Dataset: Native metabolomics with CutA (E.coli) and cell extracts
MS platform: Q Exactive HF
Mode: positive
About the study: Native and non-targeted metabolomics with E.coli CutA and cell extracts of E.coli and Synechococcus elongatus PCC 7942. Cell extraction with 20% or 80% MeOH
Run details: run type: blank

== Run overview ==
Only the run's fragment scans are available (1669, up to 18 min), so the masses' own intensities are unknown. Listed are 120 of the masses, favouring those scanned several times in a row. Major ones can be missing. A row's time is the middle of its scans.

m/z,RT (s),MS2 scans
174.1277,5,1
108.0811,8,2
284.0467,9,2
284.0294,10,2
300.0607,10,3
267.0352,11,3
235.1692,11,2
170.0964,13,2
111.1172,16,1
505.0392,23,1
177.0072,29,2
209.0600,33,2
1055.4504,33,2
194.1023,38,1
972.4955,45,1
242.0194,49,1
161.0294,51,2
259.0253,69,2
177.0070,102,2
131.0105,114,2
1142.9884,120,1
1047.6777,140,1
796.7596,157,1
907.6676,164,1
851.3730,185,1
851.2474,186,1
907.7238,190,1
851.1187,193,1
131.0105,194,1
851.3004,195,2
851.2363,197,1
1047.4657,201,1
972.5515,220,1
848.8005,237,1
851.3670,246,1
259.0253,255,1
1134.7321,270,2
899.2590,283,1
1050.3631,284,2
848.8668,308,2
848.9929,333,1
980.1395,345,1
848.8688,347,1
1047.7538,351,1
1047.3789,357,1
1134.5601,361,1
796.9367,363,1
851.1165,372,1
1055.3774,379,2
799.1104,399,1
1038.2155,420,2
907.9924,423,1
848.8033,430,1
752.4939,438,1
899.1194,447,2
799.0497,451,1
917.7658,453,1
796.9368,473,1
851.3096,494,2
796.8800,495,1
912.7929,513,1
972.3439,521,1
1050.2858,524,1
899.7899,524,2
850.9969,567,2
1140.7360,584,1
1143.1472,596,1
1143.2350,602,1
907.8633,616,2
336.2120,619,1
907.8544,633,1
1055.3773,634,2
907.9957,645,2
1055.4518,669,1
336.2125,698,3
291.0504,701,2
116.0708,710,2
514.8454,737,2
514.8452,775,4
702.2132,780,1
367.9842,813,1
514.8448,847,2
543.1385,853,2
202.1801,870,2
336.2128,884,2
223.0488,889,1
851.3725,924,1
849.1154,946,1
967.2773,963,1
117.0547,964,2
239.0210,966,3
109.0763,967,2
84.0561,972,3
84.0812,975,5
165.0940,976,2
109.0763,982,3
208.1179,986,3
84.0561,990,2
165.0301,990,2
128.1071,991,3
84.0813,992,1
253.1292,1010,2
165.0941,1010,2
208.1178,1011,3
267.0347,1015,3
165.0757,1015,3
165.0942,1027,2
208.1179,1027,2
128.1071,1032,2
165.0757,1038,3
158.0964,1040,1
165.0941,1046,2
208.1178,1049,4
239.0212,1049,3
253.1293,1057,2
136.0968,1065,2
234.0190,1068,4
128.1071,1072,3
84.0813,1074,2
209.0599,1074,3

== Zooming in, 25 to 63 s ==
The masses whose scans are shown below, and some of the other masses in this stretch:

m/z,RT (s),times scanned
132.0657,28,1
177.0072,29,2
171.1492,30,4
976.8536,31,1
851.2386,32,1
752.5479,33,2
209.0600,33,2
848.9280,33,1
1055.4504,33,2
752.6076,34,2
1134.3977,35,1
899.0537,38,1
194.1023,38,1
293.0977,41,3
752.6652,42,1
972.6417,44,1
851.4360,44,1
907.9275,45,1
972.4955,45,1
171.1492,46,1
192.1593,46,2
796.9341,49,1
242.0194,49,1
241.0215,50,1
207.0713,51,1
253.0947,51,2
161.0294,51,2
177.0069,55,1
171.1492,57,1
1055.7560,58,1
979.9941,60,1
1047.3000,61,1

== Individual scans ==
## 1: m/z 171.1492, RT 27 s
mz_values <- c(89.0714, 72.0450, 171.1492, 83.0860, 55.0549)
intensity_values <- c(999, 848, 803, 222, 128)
C9H19N2O+; most likely C9H18N2O as [M+H]+. No structure assigned.
Peak assignments: 55.0549 C4H7+ loss of C5H12N2O; 72.0450 C3H6NO+ loss of C6H13N; 83.0860 C6H11+ loss of C3H8N2O; 89.0714 C3H9N2O+ loss of C6H10; 171.1492 C9H19N2O+ precursor
Possible structures for C9H18N2O [M+H]+ (probability): 3-Cyclohexyl-1,1-dimethylurea, CN(C)C(=O)NC1CCCCC1, p=28%; none of these, p=72%

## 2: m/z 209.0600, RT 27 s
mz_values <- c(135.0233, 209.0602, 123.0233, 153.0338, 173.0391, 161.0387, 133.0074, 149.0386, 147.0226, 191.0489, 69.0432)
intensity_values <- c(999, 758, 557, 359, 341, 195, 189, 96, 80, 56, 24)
Formula only (level 4): ion C14H9O2+; adduct uncertain.

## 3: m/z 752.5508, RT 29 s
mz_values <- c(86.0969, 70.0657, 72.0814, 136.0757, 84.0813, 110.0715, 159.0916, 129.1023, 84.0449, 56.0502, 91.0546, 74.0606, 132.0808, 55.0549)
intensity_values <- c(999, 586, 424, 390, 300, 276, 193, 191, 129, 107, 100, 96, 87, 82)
Fragments with one fitting formula: 110.0715 C5H8N3+, 91.0546 C7H7+, 86.0969 C5H12N+, 84.0813 C5H10N+, 84.0449 C4H6NO+, 74.0606 C3H8NO+, 72.0814 C4H10N+, 70.0657 C4H8N+, 56.0502 C3H6N+, 55.0549 C4H7+. Commonly read as 110.0715 (histidine immonium), 86.0969 (leucine or isoleucine immonium), 84.0813 (lysine or pipecolate immonium), though other structures fit. No formula scored well. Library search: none.

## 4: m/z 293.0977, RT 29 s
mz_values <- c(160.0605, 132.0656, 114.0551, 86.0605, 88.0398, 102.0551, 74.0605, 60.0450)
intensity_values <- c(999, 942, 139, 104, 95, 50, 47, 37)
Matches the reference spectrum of EDTA. Formula C10H16N2O8, ion [M+H]+, structure O=C(O)CN(CCN(CC(=O)O)CC(=O)O)CC(=O)O.
Peak assignments: 60.0450 C2H6NO+; 74.0605 C3H8NO+; 86.0605 C4H8NO+; 88.0398 C3H6NO2+; 102.0551 C4H8NO2+ loss of C6H9NO6; 114.0551 C5H8NO2+ loss of C5H9NO6; 160.0605 C6H10NO4+ (piece *CCN(CC(=O)O)CC(=O)O)

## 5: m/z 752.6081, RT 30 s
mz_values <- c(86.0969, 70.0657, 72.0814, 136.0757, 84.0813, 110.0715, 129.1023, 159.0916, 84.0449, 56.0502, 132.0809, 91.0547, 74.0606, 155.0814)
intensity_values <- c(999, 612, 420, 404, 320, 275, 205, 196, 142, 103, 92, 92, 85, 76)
Fragments with one fitting formula: 110.0715 C5H8N3+, 91.0547 C7H7+, 86.0969 C5H12N+, 84.0813 C5H10N+, 84.0449 C4H6NO+, 74.0606 C3H8NO+, 72.0814 C4H10N+, 70.0657 C4H8N+, 56.0502 C3H6N+. Commonly read as 110.0715 (histidine immonium), 86.0969 (leucine or isoleucine immonium), 84.0813 (lysine or pipecolate immonium), though other structures fit. No formula scored well. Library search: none.

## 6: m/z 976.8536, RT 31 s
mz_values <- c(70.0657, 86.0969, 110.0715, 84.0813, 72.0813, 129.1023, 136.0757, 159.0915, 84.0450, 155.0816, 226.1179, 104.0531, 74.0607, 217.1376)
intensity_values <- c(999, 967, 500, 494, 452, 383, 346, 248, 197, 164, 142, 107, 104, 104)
Fragments with one fitting formula: 110.0715 C5H8N3+, 86.0969 C5H12N+, 84.0813 C5H10N+, 84.0450 C4H6NO+, 74.0607 C3H8NO+, 72.0813 C4H10N+, 70.0657 C4H8N+. Commonly read as 110.0715 (histidine immonium), 86.0969 (leucine or isoleucine immonium), 84.0813 (lysine or pipecolate immonium), though other structures fit. No formula scored well. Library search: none.

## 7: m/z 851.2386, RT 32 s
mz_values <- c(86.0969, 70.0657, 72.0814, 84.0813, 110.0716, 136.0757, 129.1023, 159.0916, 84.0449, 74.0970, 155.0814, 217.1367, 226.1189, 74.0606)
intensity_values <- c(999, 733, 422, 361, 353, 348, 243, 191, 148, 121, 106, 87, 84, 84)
Fragments with one fitting formula: 110.0716 C5H8N3+, 86.0969 C5H12N+, 84.0813 C5H10N+, 84.0449 C4H6NO+, 74.0970 C4H12N+, 74.0606 C3H8NO+, 72.0814 C4H10N+, 70.0657 C4H8N+. Commonly read as 110.0716 (histidine immonium), 86.0969 (leucine or isoleucine immonium), 84.0813 (lysine or pipecolate immonium), though other structures fit. No formula scored well. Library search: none.

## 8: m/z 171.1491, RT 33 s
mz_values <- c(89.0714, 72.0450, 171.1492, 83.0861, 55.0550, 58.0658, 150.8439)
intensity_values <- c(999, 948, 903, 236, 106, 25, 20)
C9H19N2O+; most likely C9H18N2O as [M+H]+. No structure assigned.
Peak assignments: 55.0550 C4H7+ loss of C5H12N2O; 72.0450 C3H6NO+ loss of C6H13N; 83.0861 C6H11+ loss of C3H8N2O; 89.0714 C3H9N2O+ loss of C6H10; 171.1492 C9H19N2O+ precursor
Possible structures for C9H18N2O [M+H]+ (probability): 3-Cyclohexyl-1,1-dimethylurea, CN(C)C(=O)NC1CCCCC1, p=28%; none of these, p=72%

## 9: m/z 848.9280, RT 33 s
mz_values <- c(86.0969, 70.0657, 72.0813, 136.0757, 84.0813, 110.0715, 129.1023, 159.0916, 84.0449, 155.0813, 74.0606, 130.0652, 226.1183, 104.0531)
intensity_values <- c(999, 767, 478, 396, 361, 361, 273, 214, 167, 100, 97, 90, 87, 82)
Fragments with one fitting formula: 110.0715 C5H8N3+, 86.0969 C5H12N+, 84.0813 C5H10N+, 84.0449 C4H6NO+, 74.0606 C3H8NO+, 72.0813 C4H10N+, 70.0657 C4H8N+. Commonly read as 110.0715 (histidine immonium), 86.0969 (leucine or isoleucine immonium), 84.0813 (lysine or pipecolate immonium), though other structures fit. No formula scored well. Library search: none.

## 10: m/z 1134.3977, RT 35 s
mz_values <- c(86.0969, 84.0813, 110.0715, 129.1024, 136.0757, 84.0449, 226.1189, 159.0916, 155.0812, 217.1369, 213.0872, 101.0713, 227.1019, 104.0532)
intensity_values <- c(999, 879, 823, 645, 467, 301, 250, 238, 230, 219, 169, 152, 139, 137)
Fragments with one fitting formula: 110.0715 C5H8N3+, 101.0713 C4H9N2O+, 86.0969 C5H12N+, 84.0813 C5H10N+, 84.0449 C4H6NO+. Commonly read as 110.0715 (histidine immonium), 86.0969 (leucine or isoleucine immonium), 84.0813 (lysine or pipecolate immonium), though other structures fit. No formula scored well. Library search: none.

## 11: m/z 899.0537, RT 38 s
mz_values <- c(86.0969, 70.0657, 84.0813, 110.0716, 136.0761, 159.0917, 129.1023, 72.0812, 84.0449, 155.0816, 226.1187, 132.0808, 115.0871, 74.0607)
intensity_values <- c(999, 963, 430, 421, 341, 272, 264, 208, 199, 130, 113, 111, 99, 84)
Fragments with one fitting formula: 115.0871 C5H11N2O+, 110.0716 C5H8N3+, 86.0969 C5H12N+, 84.0813 C5H10N+, 84.0449 C4H6NO+, 74.0607 C3H8NO+, 72.0812 C4H10N+, 70.0657 C4H8N+. Commonly read as 110.0716 (histidine immonium), 86.0969 (leucine or isoleucine immonium), 84.0813 (lysine or pipecolate immonium), though other structures fit. No formula scored well. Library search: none.

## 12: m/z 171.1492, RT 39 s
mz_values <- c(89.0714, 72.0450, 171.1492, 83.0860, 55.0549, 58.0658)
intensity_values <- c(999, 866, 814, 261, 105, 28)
C9H19N2O+; most likely C9H18N2O as [M+H]+. No structure assigned.
Peak assignments: 55.0549 C4H7+ loss of C5H12N2O; 72.0450 C3H6NO+ loss of C6H13N; 83.0860 C6H11+ loss of C3H8N2O; 89.0714 C3H9N2O+ loss of C6H10; 171.1492 C9H19N2O+ precursor
Possible structures for C9H18N2O [M+H]+ (probability): 3-Cyclohexyl-1,1-dimethylurea, CN(C)C(=O)NC1CCCCC1, p=28%; none of these, p=72%

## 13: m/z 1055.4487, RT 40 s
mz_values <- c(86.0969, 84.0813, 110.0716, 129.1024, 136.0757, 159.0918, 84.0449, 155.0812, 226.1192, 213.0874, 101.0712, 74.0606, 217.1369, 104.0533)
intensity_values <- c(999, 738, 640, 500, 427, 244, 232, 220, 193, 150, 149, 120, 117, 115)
Fragments with one fitting formula: 110.0716 C5H8N3+, 101.0712 C4H9N2O+, 86.0969 C5H12N+, 84.0813 C5H10N+, 84.0449 C4H6NO+, 74.0606 C3H8NO+. Commonly read as 110.0716 (histidine immonium), 86.0969 (leucine or isoleucine immonium), 84.0813 (lysine or pipecolate immonium), though other structures fit. No formula scored well. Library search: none.

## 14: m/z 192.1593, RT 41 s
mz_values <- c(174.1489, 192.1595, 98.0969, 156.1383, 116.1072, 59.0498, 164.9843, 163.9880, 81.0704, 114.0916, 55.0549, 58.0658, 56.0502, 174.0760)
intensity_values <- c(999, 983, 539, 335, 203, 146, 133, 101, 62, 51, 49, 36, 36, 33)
C9H21NO3, seen as [M+H]+. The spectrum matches Triisopropanolamine, CC(O)CN(CC(C)O)CC(C)O (MSI level 2).
Peak assignments: 59.0498 C3H7O+ loss of C6H15NO2; 81.0704 C6H9+; 98.0969 C6H12N+; 114.0916 C6H12NO+; 116.1072 C6H14NO+ loss of C3H8O2; 156.1383 C9H18NO+ loss of 2 H2O; 174.1489 C9H20NO2+ loss of H2O; 192.1595 C9H22NO3+ precursor

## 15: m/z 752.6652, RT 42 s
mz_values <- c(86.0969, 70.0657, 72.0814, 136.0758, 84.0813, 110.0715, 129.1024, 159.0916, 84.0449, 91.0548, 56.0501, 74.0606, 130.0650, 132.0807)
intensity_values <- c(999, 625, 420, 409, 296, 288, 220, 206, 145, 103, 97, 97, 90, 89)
Fragments with one fitting formula: 110.0715 C5H8N3+, 91.0548 C7H7+, 86.0969 C5H12N+, 84.0813 C5H10N+, 84.0449 C4H6NO+, 74.0606 C3H8NO+, 72.0814 C4H10N+, 70.0657 C4H8N+, 56.0501 C3H6N+. Commonly read as 110.0715 (histidine immonium), 86.0969 (leucine or isoleucine immonium), 84.0813 (lysine or pipecolate immonium), though other structures fit. No formula scored well. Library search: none.

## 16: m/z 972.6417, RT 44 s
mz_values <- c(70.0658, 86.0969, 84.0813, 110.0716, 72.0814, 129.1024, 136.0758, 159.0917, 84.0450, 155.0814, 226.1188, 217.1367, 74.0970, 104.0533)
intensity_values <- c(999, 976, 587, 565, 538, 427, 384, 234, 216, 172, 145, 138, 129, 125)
Fragments with one fitting formula: 110.0716 C5H8N3+, 86.0969 C5H12N+, 84.0813 C5H10N+, 84.0450 C4H6NO+, 74.0970 C4H12N+, 72.0814 C4H10N+, 70.0658 C4H8N+. Commonly read as 110.0716 (histidine immonium), 86.0969 (leucine or isoleucine immonium), 84.0813 (lysine or pipecolate immonium), though other structures fit. No formula scored well. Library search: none.

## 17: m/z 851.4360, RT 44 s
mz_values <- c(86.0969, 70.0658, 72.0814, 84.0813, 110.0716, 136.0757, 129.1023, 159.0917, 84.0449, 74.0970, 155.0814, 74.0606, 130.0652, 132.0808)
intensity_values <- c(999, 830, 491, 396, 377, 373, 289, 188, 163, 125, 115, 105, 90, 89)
Fragments with one fitting formula: 110.0716 C5H8N3+, 86.0969 C5H12N+, 84.0813 C5H10N+, 84.0449 C4H6NO+, 74.0970 C4H12N+, 74.0606 C3H8NO+, 72.0814 C4H10N+, 70.0658 C4H8N+. Commonly read as 110.0716 (histidine immonium), 86.0969 (leucine or isoleucine immonium), 84.0813 (lysine or pipecolate immonium), though other structures fit. No formula scored well. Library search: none.

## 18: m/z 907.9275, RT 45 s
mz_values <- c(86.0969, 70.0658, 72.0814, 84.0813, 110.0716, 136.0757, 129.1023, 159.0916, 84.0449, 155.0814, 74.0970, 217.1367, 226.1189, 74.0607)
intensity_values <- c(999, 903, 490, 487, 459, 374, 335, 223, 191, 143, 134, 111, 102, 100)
Fragments with one fitting formula: 110.0716 C5H8N3+, 86.0969 C5H12N+, 84.0813 C5H10N+, 84.0449 C4H6NO+, 74.0970 C4H12N+, 74.0607 C3H8NO+, 72.0814 C4H10N+, 70.0658 C4H8N+. Commonly read as 110.0716 (histidine immonium), 86.0969 (leucine or isoleucine immonium), 84.0813 (lysine or pipecolate immonium), though other structures fit. No formula scored well. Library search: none.

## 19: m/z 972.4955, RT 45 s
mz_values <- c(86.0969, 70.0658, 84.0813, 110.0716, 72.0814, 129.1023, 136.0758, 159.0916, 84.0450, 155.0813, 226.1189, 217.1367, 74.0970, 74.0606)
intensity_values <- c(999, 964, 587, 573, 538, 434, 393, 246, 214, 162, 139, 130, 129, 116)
Fragments with one fitting formula: 110.0716 C5H8N3+, 86.0969 C5H12N+, 84.0813 C5H10N+, 84.0450 C4H6NO+, 74.0970 C4H12N+, 74.0606 C3H8NO+, 72.0814 C4H10N+, 70.0658 C4H8N+. Commonly read as 110.0716 (histidine immonium), 86.0969 (leucine or isoleucine immonium), 84.0813 (lysine or pipecolate immonium), though other structures fit. No formula scored well. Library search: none.

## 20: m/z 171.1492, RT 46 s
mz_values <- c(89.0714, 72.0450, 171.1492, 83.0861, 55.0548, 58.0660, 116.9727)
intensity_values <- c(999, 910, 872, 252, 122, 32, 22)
C9H19N2O+; most likely C9H18N2O as [M+H]+. No structure assigned.
Peak assignments: 55.0548 C4H7+ loss of C5H12N2O; 72.0450 C3H6NO+ loss of C6H13N; 83.0861 C6H11+ loss of C3H8N2O; 89.0714 C3H9N2O+ loss of C6H10; 171.1492 C9H19N2O+ precursor
Possible structures for C9H18N2O [M+H]+ (probability): 3-Cyclohexyl-1,1-dimethylurea, CN(C)C(=O)NC1CCCCC1, p=28%; none of these, p=72%

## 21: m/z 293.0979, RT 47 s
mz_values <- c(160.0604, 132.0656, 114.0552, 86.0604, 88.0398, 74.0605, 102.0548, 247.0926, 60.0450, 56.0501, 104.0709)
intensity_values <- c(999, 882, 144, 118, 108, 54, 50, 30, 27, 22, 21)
Putatively EDTA (C10H16N2O8, [M+H]+): O=C(O)CN(CCN(CC(=O)O)CC(=O)O)CC(=O)O.
Peak assignments: 56.0501 C3H6N+; 60.0450 C2H6NO+; 74.0605 C3H8NO+; 86.0604 C4H8NO+; 88.0398 C3H6NO2+; 102.0548 C4H8NO2+ loss of C6H9NO6; 104.0709 C4H10NO2+ loss of C6H7NO6; 114.0552 C5H8NO2+ loss of C5H9NO6; 160.0604 C6H10NO4+ (piece *CCN(CC(=O)O)CC(=O)O); 247.0926 C9H15N2O6+ loss of CH2O2

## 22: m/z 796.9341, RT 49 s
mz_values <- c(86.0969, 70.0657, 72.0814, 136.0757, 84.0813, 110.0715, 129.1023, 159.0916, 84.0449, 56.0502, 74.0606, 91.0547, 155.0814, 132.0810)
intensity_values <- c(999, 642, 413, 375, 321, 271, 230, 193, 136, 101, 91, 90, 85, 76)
Fragments with one fitting formula: 110.0715 C5H8N3+, 91.0547 C7H7+, 86.0969 C5H12N+, 84.0813 C5H10N+, 84.0449 C4H6NO+, 74.0606 C3H8NO+, 72.0814 C4H10N+, 70.0657 C4H8N+, 56.0502 C3H6N+. Commonly read as 110.0715 (histidine immonium), 86.0969 (leucine or isoleucine immonium), 84.0813 (lysine or pipecolate immonium), though other structures fit. No formula scored well. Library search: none.

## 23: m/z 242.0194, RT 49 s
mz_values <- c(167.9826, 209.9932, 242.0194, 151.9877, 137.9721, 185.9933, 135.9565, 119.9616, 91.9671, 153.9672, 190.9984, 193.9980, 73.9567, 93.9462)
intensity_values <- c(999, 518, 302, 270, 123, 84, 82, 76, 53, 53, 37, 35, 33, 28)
Likely inorganic or metal-containing ion.

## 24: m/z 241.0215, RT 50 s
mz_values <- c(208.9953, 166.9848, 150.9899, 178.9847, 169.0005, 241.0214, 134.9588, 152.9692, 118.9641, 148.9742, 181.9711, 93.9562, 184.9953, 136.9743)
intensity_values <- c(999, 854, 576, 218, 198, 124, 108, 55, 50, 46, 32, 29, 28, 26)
Neutral losses: CH4O to 208.9953. Candidate ion formulas, none certain: C5H10N2O7P+ 0.33. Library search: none.

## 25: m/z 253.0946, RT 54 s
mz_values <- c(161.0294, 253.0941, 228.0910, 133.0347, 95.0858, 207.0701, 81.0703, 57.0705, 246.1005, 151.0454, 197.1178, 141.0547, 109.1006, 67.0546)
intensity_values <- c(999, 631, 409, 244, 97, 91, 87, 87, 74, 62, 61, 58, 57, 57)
Fragments with one fitting formula: 95.0858 C7H11+, 81.0703 C6H9+, 67.0546 C5H7+, 57.0705 C4H9+. No formula scored well. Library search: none.

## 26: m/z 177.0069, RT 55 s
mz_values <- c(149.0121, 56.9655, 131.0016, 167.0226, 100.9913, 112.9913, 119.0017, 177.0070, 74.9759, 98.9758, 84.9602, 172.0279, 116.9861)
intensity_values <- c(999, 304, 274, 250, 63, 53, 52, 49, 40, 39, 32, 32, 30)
Probably not a sample metabolite as such: calcium adduct ion, CaC4H9O5+.

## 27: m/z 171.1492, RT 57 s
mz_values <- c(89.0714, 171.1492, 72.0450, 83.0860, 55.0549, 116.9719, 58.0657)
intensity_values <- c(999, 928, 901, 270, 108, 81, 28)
C9H19N2O+; most likely C9H18N2O as [M+H]+. No structure assigned.
Peak assignments: 55.0549 C4H7+ loss of C5H12N2O; 72.0450 C3H6NO+ loss of C6H13N; 83.0860 C6H11+ loss of C3H8N2O; 89.0714 C3H9N2O+ loss of C6H10; 171.1492 C9H19N2O+ precursor
Possible structures for C9H18N2O [M+H]+ (probability): 3-Cyclohexyl-1,1-dimethylurea, CN(C)C(=O)NC1CCCCC1, p=28%; none of these, p=72%

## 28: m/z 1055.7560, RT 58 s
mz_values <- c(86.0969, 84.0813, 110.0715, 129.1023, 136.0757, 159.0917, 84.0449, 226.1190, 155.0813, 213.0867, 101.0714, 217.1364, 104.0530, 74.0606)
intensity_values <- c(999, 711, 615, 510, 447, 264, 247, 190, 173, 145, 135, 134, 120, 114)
Fragments with one fitting formula: 110.0715 C5H8N3+, 101.0714 C4H9N2O+, 86.0969 C5H12N+, 84.0813 C5H10N+, 84.0449 C4H6NO+, 74.0606 C3H8NO+. Commonly read as 110.0715 (histidine immonium), 86.0969 (leucine or isoleucine immonium), 84.0813 (lysine or pipecolate immonium), though other structures fit. No formula scored well. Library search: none.

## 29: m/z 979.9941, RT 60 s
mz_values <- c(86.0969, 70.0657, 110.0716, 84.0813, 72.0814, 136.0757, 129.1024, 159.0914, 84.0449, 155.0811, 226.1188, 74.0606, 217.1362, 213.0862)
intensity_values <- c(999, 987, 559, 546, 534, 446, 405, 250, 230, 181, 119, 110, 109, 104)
Fragments with one fitting formula: 110.0716 C5H8N3+, 86.0969 C5H12N+, 84.0813 C5H10N+, 84.0449 C4H6NO+, 74.0606 C3H8NO+, 72.0814 C4H10N+, 70.0657 C4H8N+. Commonly read as 110.0716 (histidine immonium), 86.0969 (leucine or isoleucine immonium), 84.0813 (lysine or pipecolate immonium), though other structures fit. No formula scored well. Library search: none.

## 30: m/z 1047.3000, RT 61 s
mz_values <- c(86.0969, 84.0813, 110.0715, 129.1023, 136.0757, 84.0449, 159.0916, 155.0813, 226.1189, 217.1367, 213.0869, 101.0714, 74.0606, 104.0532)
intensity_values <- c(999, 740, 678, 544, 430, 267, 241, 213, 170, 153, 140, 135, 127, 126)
Fragments with one fitting formula: 110.0715 C5H8N3+, 101.0714 C4H9N2O+, 86.0969 C5H12N+, 84.0813 C5H10N+, 84.0449 C4H6NO+, 74.0606 C3H8NO+. Commonly read as 110.0715 (histidine immonium), 86.0969 (leucine or isoleucine immonium), 84.0813 (lysine or pipecolate immonium), though other structures fit. No formula scored well. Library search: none.

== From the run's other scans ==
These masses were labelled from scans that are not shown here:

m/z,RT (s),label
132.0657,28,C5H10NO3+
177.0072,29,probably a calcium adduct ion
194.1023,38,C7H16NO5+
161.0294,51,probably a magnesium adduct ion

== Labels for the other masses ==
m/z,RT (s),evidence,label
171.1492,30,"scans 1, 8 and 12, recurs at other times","probably C9H18N2O [M+H]+ (perhaps background, or a peak's tail)"
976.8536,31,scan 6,unlabelled
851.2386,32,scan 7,unlabelled
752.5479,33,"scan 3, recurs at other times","unlabelled (perhaps background, or a peak's tail)"
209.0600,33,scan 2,C14H9O2+
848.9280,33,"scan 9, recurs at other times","unlabelled (perhaps background, or a peak's tail)"
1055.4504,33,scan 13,unlabelled
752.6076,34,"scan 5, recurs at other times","unlabelled (perhaps background, or a peak's tail)"
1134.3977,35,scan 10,unlabelled
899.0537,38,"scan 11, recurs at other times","unlabelled (perhaps background, or a peak's tail)"
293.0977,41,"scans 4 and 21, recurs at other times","putatively EDTA, C10H16N2O8 [M+H]+, usually a lab contaminant (perhaps background, or a peak's tail)"
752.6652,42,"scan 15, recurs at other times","unlabelled (perhaps background, or a peak's tail)"
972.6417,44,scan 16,unlabelled
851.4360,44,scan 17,unlabelled
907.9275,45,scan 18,unlabelled
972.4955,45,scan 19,unlabelled
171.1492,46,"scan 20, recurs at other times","probably C9H18N2O [M+H]+ (perhaps background, or a peak's tail)"
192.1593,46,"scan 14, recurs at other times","putatively Triisopropanolamine, C9H21NO3 [M+H]+, usually a lab contaminant (perhaps background, or a peak's tail)"
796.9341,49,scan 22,unlabelled
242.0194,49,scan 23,probably an inorganic or metal-containing ion
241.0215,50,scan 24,unlabelled
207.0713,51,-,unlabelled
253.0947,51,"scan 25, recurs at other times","unlabelled (perhaps background, or a peak's tail)"
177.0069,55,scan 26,probably a calcium adduct ion
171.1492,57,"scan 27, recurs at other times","probably C9H18N2O [M+H]+ (perhaps background, or a peak's tail)"
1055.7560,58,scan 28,unlabelled
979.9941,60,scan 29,unlabelled
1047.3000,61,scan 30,unlabelled